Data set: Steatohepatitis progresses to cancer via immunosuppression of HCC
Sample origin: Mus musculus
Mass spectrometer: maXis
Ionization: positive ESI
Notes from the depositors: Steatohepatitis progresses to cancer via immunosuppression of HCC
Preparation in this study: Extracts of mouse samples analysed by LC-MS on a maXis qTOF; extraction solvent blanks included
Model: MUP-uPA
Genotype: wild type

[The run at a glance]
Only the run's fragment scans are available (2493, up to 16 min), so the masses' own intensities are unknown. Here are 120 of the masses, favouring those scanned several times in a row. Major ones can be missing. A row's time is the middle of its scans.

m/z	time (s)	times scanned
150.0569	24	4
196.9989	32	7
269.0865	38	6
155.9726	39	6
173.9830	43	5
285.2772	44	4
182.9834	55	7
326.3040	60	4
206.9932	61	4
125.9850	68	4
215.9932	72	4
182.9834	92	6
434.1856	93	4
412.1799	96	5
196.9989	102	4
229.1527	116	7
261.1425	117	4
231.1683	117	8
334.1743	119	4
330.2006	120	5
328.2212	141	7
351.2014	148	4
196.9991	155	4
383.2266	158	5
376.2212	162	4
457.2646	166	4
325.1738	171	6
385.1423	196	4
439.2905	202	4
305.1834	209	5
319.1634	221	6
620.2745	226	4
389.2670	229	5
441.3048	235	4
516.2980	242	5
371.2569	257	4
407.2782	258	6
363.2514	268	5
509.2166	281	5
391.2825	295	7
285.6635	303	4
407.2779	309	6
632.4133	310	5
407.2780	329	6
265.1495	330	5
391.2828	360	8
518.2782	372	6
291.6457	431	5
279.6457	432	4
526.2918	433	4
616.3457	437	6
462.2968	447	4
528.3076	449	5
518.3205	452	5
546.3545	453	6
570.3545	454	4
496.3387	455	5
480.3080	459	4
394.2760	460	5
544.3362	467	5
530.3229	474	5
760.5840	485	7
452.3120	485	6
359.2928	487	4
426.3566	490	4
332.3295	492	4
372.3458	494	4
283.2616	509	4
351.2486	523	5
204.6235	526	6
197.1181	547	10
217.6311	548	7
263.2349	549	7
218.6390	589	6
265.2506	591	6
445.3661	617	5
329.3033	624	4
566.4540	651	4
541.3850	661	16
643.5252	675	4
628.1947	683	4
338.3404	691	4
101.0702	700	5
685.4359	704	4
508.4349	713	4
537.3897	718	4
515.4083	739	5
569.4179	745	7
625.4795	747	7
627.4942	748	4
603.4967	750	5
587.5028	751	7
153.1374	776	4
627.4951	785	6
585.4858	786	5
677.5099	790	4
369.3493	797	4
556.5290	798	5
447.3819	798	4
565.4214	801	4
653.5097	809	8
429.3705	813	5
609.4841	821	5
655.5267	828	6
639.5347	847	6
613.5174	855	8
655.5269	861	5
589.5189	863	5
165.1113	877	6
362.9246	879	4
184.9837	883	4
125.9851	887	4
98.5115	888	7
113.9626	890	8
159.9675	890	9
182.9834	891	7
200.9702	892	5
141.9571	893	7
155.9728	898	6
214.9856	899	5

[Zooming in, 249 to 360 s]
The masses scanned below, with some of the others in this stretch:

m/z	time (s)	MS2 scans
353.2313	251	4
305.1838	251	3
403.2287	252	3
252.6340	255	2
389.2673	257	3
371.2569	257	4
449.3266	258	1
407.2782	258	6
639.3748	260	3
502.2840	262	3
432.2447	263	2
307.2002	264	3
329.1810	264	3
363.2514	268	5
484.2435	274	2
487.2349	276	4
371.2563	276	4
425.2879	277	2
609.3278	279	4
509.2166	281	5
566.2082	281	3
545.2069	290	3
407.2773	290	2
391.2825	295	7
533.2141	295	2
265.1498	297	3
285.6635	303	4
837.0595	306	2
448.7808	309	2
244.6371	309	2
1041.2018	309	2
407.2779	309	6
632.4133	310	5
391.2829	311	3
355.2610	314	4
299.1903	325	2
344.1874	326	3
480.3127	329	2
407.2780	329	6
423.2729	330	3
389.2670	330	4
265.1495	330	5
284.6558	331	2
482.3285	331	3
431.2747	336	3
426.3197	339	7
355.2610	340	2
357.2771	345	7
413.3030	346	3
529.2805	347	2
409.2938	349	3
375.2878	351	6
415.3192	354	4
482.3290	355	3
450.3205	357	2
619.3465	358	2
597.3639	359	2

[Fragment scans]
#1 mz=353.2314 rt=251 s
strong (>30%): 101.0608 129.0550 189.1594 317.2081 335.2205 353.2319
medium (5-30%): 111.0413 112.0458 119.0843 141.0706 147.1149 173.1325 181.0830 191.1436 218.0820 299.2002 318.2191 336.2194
Ion formula C20H33O5+; adduct and structure open. (p = 1.00).
Peak assignments:
  101.0608: C5H9O2+
  111.0413: C6H7O2+
  119.0843: C9H11+
  129.0550: C6H9O3+
  141.0706: C11H9+
  147.1149: C11H15+
  173.1325: C13H17+ loss of C7H16O5
  181.0830: C10H13O3+ loss of C10H20O2
  191.1436: C13H19O+ loss of C7H14O4
  299.2002: C20H27O2+ loss of 3 H2O
  317.2081: C20H29O3+ loss of 2 H2O
  335.2205: C20H31O4+ loss of H2O
  353.2319: C20H33O5+ (precursor)

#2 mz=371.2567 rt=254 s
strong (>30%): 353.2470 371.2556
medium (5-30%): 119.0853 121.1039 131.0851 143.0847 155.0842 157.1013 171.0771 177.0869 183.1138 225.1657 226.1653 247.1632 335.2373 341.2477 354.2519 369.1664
Ion formula C24H35O3+; adduct and structure open. May be an in-source fragment. (p = 0.94).
Peak assignments:
  119.0853: C9H11+
  131.0851: C10H11+
  143.0847: C11H11+
  155.0842: C12H11+
  157.1013: C12H13+
  171.0771: C12H11O+
  183.1138: C14H15+ loss of C10H20O3
  335.2373: C24H31O+ loss of 2 H2O
  341.2477: C23H33O2+ loss of CH2O
  353.2470: C24H33O2+ loss of H2O
  371.2556: C24H35O3+ (precursor)

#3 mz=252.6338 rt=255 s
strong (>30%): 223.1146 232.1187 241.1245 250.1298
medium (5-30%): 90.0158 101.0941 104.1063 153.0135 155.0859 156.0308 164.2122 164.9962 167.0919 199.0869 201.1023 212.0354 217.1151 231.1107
No confident formula. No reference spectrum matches.

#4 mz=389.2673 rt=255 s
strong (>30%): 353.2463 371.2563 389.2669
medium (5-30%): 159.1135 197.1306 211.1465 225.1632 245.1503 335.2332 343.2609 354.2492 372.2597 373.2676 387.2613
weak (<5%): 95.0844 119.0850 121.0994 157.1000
Ion formula C24H37O4+; adduct and structure open. (p = 1.00).
Peak assignments:
  121.0994: C9H13+
  157.1000: C12H13+
  197.1306: C15H17+ loss of C9H20O4
  211.1465: C16H19+ loss of C8H18O4
  225.1632: C17H21+ loss of C7H16O4
  245.1503: C16H21O2+ loss of C8H16O2
  335.2332: C24H31O+ loss of 3 H2O
  343.2609: C23H35O2+ loss of CH2O2
  353.2463: C24H33O2+ loss of 2 H2O
  371.2563: C24H35O3+ loss of H2O

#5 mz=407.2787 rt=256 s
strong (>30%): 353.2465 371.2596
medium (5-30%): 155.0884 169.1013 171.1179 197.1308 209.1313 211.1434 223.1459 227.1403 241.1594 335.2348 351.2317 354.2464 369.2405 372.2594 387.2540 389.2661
Ion formula C24H39O5+; adduct and structure open. (p = 1.00). Class: Steroids and steroid derivatives.
Peak assignments:
  169.1013: C13H13+
  197.1308: C15H17+
  209.1313: C16H17+
  223.1459: C17H19+
  335.2348: C24H31O+
  353.2465: C24H33O2+ loss of 3 H2O
  371.2596: C24H35O3+ loss of 2 H2O
  389.2661: C24H37O4+ loss of H2O

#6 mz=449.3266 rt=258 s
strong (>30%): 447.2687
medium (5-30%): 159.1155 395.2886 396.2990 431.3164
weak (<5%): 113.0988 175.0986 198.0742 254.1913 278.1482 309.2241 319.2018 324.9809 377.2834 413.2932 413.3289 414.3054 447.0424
Best ion formula, uncertain: C27H45O5+. This scan alone may not settle the call. Much of the strong signal is not assigned to this ion.

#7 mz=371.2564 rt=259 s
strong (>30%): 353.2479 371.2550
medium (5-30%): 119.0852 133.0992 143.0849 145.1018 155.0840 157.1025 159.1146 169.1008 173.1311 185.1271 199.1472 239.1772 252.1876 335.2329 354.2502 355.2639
Best ion formula, uncertain: C24H35O3+. May be an in-source fragment. (p = 0.89).
Peak assignments:
  119.0852: C9H11+
  133.0992: C10H13+
  143.0849: C11H11+
  145.1018: C11H13+
  155.0840: C12H11+
  159.1146: C12H15+
  169.1008: C13H13+
  173.1311: C13H17+ loss of C11H18O3
  199.1472: C15H19+ loss of C9H16O3
  239.1772: C18H23+ loss of C6H12O3
  335.2329: C24H31O+ loss of 2 H2O
  353.2479: C24H33O2+ loss of H2O
  371.2550: C24H35O3+ (precursor)

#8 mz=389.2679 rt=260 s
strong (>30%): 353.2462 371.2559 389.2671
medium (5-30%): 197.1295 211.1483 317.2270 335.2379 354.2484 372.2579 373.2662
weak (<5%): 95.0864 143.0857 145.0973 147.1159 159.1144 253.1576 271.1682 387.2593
Ion formula C24H37O4+; adduct and structure open. (p = 1.00). Class: Steroids and steroid derivatives.
Peak assignments:
  95.0864: C7H11+
  143.0857: C11H11+
  147.1159: C11H15+
  159.1144: C12H15+
  197.1295: C15H17+ loss of C9H20O4
  211.1483: C16H19+ loss of C8H18O4
  271.1682: C18H23O2+ loss of C6H14O2
  317.2270: C24H29+
  335.2379: C24H31O+ loss of 3 H2O
  353.2462: C24H33O2+ loss of 2 H2O
  371.2559: C24H35O3+ loss of H2O
  389.2671: C24H37O4+ (precursor)

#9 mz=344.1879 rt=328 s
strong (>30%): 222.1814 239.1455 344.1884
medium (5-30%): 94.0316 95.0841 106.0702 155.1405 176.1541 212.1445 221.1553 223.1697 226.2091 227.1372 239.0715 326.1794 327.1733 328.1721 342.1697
C17H30NO4S+; most likely C17H29NO4S as [M+H]+. No structure assigned. This scan alone may not settle the call. (p = 0.76).
Peak assignments:
  94.0316: C2H8NOS+
  95.0841: C7H11+
  155.1405: C10H19O+ loss of C7H11NO3S
  212.1445: C12H22NS+ loss of C5H8O4
  221.1553: C11H25O2S+ loss of C6H5NO2
  222.1814: C14H24NO+ loss of C3H6O3S
  223.1697: C14H23O2+ loss of C3H7NO2S
  239.1455: C14H23OS+ loss of C3H7NO3
  326.1794: C17H28NO3S+ loss of H2O
  344.1884: C17H30NO4S+ (precursor)

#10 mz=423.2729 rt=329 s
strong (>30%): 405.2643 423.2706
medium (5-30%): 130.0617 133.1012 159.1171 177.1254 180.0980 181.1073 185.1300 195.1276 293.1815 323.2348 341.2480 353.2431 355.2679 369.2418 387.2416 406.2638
Best ion formula, uncertain: C24H39O6+. This scan alone may not settle the call. (p = 0.85).
Peak assignments:
  133.1012: C10H13+
  159.1171: C12H15+
  177.1254: C12H17O+
  181.1073: C7H17O5+
  185.1300: C14H17+
  323.2348: C23H31O+
  341.2480: C23H33O2+
  369.2418: C24H33O3+ loss of 3 H2O
  405.2643: C24H37O5+ loss of H2O
  423.2706: C24H39O6+ (precursor)

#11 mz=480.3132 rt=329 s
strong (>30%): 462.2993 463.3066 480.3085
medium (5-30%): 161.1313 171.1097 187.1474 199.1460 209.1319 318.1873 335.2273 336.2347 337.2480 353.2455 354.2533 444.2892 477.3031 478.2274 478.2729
Best ion formula, uncertain: C27H46NO4S+. This scan alone may not settle the call. (p = 0.85).
Structure candidates for C27H45NO4S [M+H]+, most likely first:
  CSCCNC(=O)CCC(C)C1CCC2C3C(=O)CC4CC(O)CCC4(C)C3CC(O)C12C, p=11%
  something else, p=89%
Peak assignments:
  161.1313: C12H17+
  187.1474: C14H19+
  199.1460: C15H19+
  318.1873: C19H28NOS+ loss of C8H18O3
  336.2347: C20H34NOS+ loss of C7H12O3
  337.2480: C24H33O+
  444.2892: C27H42NO2S+ loss of 2 H2O
  462.2993: C27H44NO3S+ loss of H2O
  480.3085: C27H46NO4S+ (precursor)

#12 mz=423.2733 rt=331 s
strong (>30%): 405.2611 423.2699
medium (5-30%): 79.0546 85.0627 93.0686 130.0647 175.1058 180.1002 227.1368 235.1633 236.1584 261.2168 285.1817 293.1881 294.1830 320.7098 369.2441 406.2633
Best ion formula, uncertain: C24H39O6+. This scan alone may not settle the call. (p = 0.80).
Peak assignments:
  79.0546: C6H7+
  85.0627: C5H9O+
  93.0686: C7H9+
  261.2168: C18H29O+ loss of C6H10O5
  293.1881: C21H25O+
  405.2611: C24H37O5+ loss of H2O
  423.2699: C24H39O6+ (precursor)

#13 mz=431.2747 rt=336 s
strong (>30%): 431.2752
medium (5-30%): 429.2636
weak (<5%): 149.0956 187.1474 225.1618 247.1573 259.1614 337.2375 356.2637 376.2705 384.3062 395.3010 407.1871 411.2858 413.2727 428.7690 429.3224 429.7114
Ion formula C24H40NaO5+; adduct and structure open. This scan alone may not settle the call.

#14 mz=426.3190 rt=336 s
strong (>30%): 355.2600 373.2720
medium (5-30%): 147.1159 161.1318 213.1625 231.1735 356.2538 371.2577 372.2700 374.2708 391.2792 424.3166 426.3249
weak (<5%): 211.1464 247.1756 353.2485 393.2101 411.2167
Likely cholic acid, CC(CCC(=O)O)C1CCC2C3C(O)CC4CC(O)CCC4(C)C3CC(O)C12C or a close isomer (C24H40O5, [M+NH4]+). (p = 0.88). Class: Steroids and steroid derivatives.
Structure candidates for C24H40O5 [M+NH4]+, most likely first:
  cholic acid, CC(CCC(=O)O)C1CCC2C3C(O)CC4CC(O)CCC4(C)C3CC(O)C12C, p=35%
  Muricholic acid, CC(CCC(=O)O)C1CCC2C3C(O)C(O)C4CC(O)CCC4(C)C3CCC12C, p=16%
  1,3,12-Trihydroxycholan-24-oic acid, CC(CCC(=O)O)C1CCC2C3CCC4CC(O)CC(O)C4(C)C3CC(O)C12C, p=5%
  avicholic acid, CC(CCC(=O)O)C1C(O)CC2C3C(O)CC4CC(O)CCC4(C)C3CCC21C, p=4%
  6a,12a-Dihydroxylithocholic acid, CC(CCC(=O)O)C1CCC2C3CC(O)C4CC(O)CCC4(C)C3CC(O)C12C, p=4%
  something else, p=36%
Peak assignments:
  147.1159: C11H15+
  161.1318: C12H17+
  211.1464: C16H19+
  213.1625: C16H21+
  231.1735: C16H23O+
  355.2600: C24H35O2+
  356.2538: C23H34NO2+
  372.2700: C20H38NO5+ loss of C4H6
  373.2720: C24H37O3+ loss of 2 H2O + NH3
  391.2792: C24H39O4+ loss of H2O + NH3

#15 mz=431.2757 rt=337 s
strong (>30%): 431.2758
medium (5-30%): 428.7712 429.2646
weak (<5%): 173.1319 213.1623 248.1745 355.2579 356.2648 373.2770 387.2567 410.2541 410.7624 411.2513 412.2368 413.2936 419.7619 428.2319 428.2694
Appears at about the same time as scan 14, and together they fit one molecule, C24H40O5, as [M+NH4]+ there and [M+Na]+ here. The ion is then C24H40NaO5+.

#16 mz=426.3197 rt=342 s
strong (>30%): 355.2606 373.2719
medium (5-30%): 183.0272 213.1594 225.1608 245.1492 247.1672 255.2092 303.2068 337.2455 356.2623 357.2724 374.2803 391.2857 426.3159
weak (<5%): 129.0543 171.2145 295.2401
Tentatively cholic acid, CC(CCC(=O)O)C1CCC2C3C(O)CC4CC(O)CCC4(C)C3CC(O)C12C or a related isomer (C24H40O5, [M+NH4]+). (p = 0.58).
Peak assignments:
  129.0543: C6H9O3+
  183.0272: C8H7O5+
  225.1608: C17H21+
  295.2401: C22H31+
  355.2606: C24H35O2+
  373.2719: C24H37O3+ loss of 2 H2O + NH3
  391.2857: C24H39O4+ loss of H2O + NH3
  426.3159: C24H44NO5+ (precursor)

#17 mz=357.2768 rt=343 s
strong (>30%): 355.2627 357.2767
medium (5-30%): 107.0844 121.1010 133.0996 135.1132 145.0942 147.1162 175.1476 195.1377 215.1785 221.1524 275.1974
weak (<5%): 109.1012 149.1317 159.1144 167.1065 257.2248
Ion formula C24H37O2+; adduct and structure open. (p = 1.00).
Peak assignments:
  107.0844: C8H11+
  109.1012: C8H13+
  121.1010: C9H13+
  133.0996: C10H13+
  147.1162: C11H15+
  149.1317: C11H17+
  159.1144: C12H15+ loss of C12H22O2
  167.1065: C10H15O2+ loss of C14H22
  175.1476: C13H19+ loss of C11H18O2
  195.1377: C12H19O2+ loss of C12H18
  215.1785: C16H23+ loss of C8H14O2
  221.1524: C14H21O2+ loss of C10H16
  257.2248: C19H29+ loss of C5H8O2
  275.1974: C18H27O2+ loss of C6H10
  357.2767: C24H37O2+ (precursor)

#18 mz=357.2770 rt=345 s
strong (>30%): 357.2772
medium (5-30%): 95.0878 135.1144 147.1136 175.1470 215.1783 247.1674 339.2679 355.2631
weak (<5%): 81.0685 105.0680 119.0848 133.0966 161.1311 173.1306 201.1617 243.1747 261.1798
Ion formula C24H37O2+; adduct and structure open. (p = 0.98).
Peak assignments:
  81.0685: C6H9+
  105.0680: C8H9+
  119.0848: C9H11+
  135.1144: C10H15+
  161.1311: C12H17+ loss of C12H20O2
  173.1306: C13H17+ loss of C11H20O2
  175.1470: C13H19+ loss of C11H18O2
  201.1617: C15H21+ loss of C9H16O2
  215.1783: C16H23+ loss of C8H14O2
  243.1747: C17H23O+ loss of C7H14O
  247.1674: C16H23O2+ loss of C8H14
  261.1798: C17H25O2+ loss of C7H12
  339.2679: C24H35O+ loss of H2O
  357.2772: C24H37O2+ (precursor)

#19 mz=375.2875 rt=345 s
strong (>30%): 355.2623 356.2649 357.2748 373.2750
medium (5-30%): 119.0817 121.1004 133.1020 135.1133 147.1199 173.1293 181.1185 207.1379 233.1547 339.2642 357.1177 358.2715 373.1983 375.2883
Best ion formula, uncertain: C24H39O3+.

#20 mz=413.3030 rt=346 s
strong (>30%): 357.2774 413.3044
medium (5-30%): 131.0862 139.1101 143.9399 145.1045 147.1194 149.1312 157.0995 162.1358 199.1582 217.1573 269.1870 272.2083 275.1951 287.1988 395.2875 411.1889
Best ion formula, uncertain: C27H41O3+. (p = 0.86).
Structure candidates, most likely first:
  Calcipotriol, C=C1C(=CC=C2CCCC3(C)C2CCC3C(C)C=CC(O)C2CC2)CC(O)CC1O as [M+H]+, p=33%
  Ruscogenin, CC1CCC2(OC1)OC1CC3C4CC=C5CC(O)CC(O)C5(C)C4CCC3(C)C1C2C as [M+H-H2O]+, p=4%
  C=C1C(=CC=C2CCCC3(C)C2CCC3C(C)C=C=CC(C)(C)O)CC(O)CC1O as [M+H]+, p=3%
  something else, p=60%
Peak assignments:
  131.0862: C10H11+
  139.1101: C9H15O+
  149.1312: C11H17+
  157.0995: C12H13+
  217.1573: C15H21O+ loss of C12H20O2
  269.1870: C19H25O+ loss of C8H16O2
  287.1988: C19H27O2+ loss of C8H14O
  357.2774: C24H37O2+ loss of C3H4O
  395.2875: C27H39O2+ loss of H2O
  413.3044: C27H41O3+ (precursor)

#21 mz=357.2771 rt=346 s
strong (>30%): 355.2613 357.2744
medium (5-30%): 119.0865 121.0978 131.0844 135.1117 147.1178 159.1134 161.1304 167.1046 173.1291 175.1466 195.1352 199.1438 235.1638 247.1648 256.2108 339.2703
Ion formula C24H37O2+; adduct and structure open.

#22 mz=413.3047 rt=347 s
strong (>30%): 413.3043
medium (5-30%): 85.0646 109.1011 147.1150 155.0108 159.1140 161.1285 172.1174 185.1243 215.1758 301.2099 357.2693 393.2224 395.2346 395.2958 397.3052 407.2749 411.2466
Best ion formula, uncertain: C27H41O3+. This scan alone may not settle the call.

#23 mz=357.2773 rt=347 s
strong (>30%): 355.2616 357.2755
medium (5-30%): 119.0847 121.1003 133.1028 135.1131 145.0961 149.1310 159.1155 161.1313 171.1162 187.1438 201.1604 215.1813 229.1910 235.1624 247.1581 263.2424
Ion formula C24H37O2+; adduct and structure open.

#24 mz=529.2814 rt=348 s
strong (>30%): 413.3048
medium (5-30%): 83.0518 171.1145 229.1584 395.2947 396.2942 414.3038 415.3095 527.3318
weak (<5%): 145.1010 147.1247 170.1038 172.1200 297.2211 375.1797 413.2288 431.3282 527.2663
C27H45O8S+; most likely C27H44O8S as [M+H]+. No structure assigned. (p = 0.81). Class: Steroids and steroid derivatives.
Peak assignments:
  145.1010: C11H13+
  171.1145: C13H15+
  375.1797: C18H31O6S+ loss of C9H14O2
  413.3048: C24H45O3S+ loss of C3O5

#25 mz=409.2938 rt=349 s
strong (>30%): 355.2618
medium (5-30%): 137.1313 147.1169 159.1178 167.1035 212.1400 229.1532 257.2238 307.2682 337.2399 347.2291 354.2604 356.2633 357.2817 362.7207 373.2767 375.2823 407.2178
Best ion formula, uncertain: C24H41O5+.

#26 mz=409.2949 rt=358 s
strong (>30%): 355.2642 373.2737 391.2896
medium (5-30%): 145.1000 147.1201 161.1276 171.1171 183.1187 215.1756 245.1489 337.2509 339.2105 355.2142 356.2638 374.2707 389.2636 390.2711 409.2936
Best ion formula, uncertain: C24H41O5+. (p = 0.86). Class: Steroids and steroid derivatives.
Structure candidates for C24H40O5 [M+H]+, most likely first:
  Muricholic acid, CC(CCC(=O)O)C1CCC2C3C(O)C(O)C4CC(O)CCC4(C)C3CCC12C, p=7%
  cholic acid, CC(CCC(=O)O)C1CCC2C3C(O)CC4CC(O)CCC4(C)C3CC(O)C12C, p=3%
  something else, p=90%
Peak assignments:
  145.1000: C11H13+
  171.1171: C13H15+
  215.1756: C16H23+ loss of C8H18O5
  337.2509: C24H33O+
  339.2105: C19H31O5+ loss of C5H10
  355.2642: C24H35O2+ loss of 3 H2O
  373.2737: C24H37O3+ loss of 2 H2O
  409.2936: C24H41O5+ (precursor)

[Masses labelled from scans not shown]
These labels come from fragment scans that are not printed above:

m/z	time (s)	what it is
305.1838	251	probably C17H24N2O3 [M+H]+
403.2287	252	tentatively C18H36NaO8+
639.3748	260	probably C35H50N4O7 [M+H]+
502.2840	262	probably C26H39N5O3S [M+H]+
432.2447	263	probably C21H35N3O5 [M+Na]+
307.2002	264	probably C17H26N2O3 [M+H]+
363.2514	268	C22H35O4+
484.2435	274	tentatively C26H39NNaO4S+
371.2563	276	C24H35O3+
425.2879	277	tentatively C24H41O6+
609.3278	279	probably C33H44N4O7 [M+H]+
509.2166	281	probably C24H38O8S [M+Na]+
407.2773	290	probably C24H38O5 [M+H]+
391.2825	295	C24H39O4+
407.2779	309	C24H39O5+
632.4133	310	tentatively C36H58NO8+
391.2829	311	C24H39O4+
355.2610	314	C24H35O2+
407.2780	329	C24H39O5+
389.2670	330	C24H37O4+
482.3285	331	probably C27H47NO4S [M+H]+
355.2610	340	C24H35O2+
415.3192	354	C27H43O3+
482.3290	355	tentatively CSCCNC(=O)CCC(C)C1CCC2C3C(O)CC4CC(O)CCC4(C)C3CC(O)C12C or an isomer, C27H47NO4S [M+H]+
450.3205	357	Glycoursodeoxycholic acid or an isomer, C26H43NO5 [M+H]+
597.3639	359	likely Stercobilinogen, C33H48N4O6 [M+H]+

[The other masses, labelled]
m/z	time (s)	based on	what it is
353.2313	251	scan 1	C20H33O5+
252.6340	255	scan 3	no label
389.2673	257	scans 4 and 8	C24H37O4+
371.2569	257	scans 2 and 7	C24H35O3+
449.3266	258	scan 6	tentatively C27H45O5+ (the spectrum may be mixed)
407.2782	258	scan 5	C24H39O5+
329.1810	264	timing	probably [M+Na]+ of the molecule that gives 307.2002 (C17H26N2O3)
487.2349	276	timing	probably [M+H]+ of the molecule that gives 509.2166 (C24H38O8S)
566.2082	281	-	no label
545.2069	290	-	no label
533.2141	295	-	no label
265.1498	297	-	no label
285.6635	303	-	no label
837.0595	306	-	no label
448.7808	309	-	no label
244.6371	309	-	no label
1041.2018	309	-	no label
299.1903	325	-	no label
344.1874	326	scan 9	probably C17H29NO4S [M+H]+
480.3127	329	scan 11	tentatively C27H46NO4S+
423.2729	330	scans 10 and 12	tentatively C24H39O6+
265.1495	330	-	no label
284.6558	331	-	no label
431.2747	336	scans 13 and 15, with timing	probably [M+Na]+ of the molecule that gives 426.3197 (likely cholic acid or an isomer)
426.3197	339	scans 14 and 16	likely cholic acid or an isomer, C24H40O5 [M+NH4]+
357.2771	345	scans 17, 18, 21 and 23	C24H37O2+
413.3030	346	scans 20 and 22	tentatively C27H41O3+
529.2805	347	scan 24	probably C27H44O8S [M+H]+
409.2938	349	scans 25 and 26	tentatively C24H41O5+
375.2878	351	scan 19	tentatively C24H39O3+
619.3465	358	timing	probably [M+Na]+ of the molecule that gives 597.3639 (likely Stercobilinogen)

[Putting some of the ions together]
- At 264 s, 2 masses probably come from one molecule, C17H26N2O3: 307.2002 [M+H]+ and 329.1810 [M+Na]+.
- At 281 s, 2 masses probably come from one molecule, C24H38O8S: 509.2166 [M+Na]+ and 487.2349 [M+H]+.
- At 339 s, 2 masses probably come from one molecule, likely cholic acid or an isomer (C24H40O5): 426.3197 [M+NH4]+ and 431.2747 [M+Na]+.
- At 359 s, 2 masses probably come from one molecule, likely Stercobilinogen (C33H48N4O6): 597.3639 [M+H]+ and 619.3465 [M+Na]+.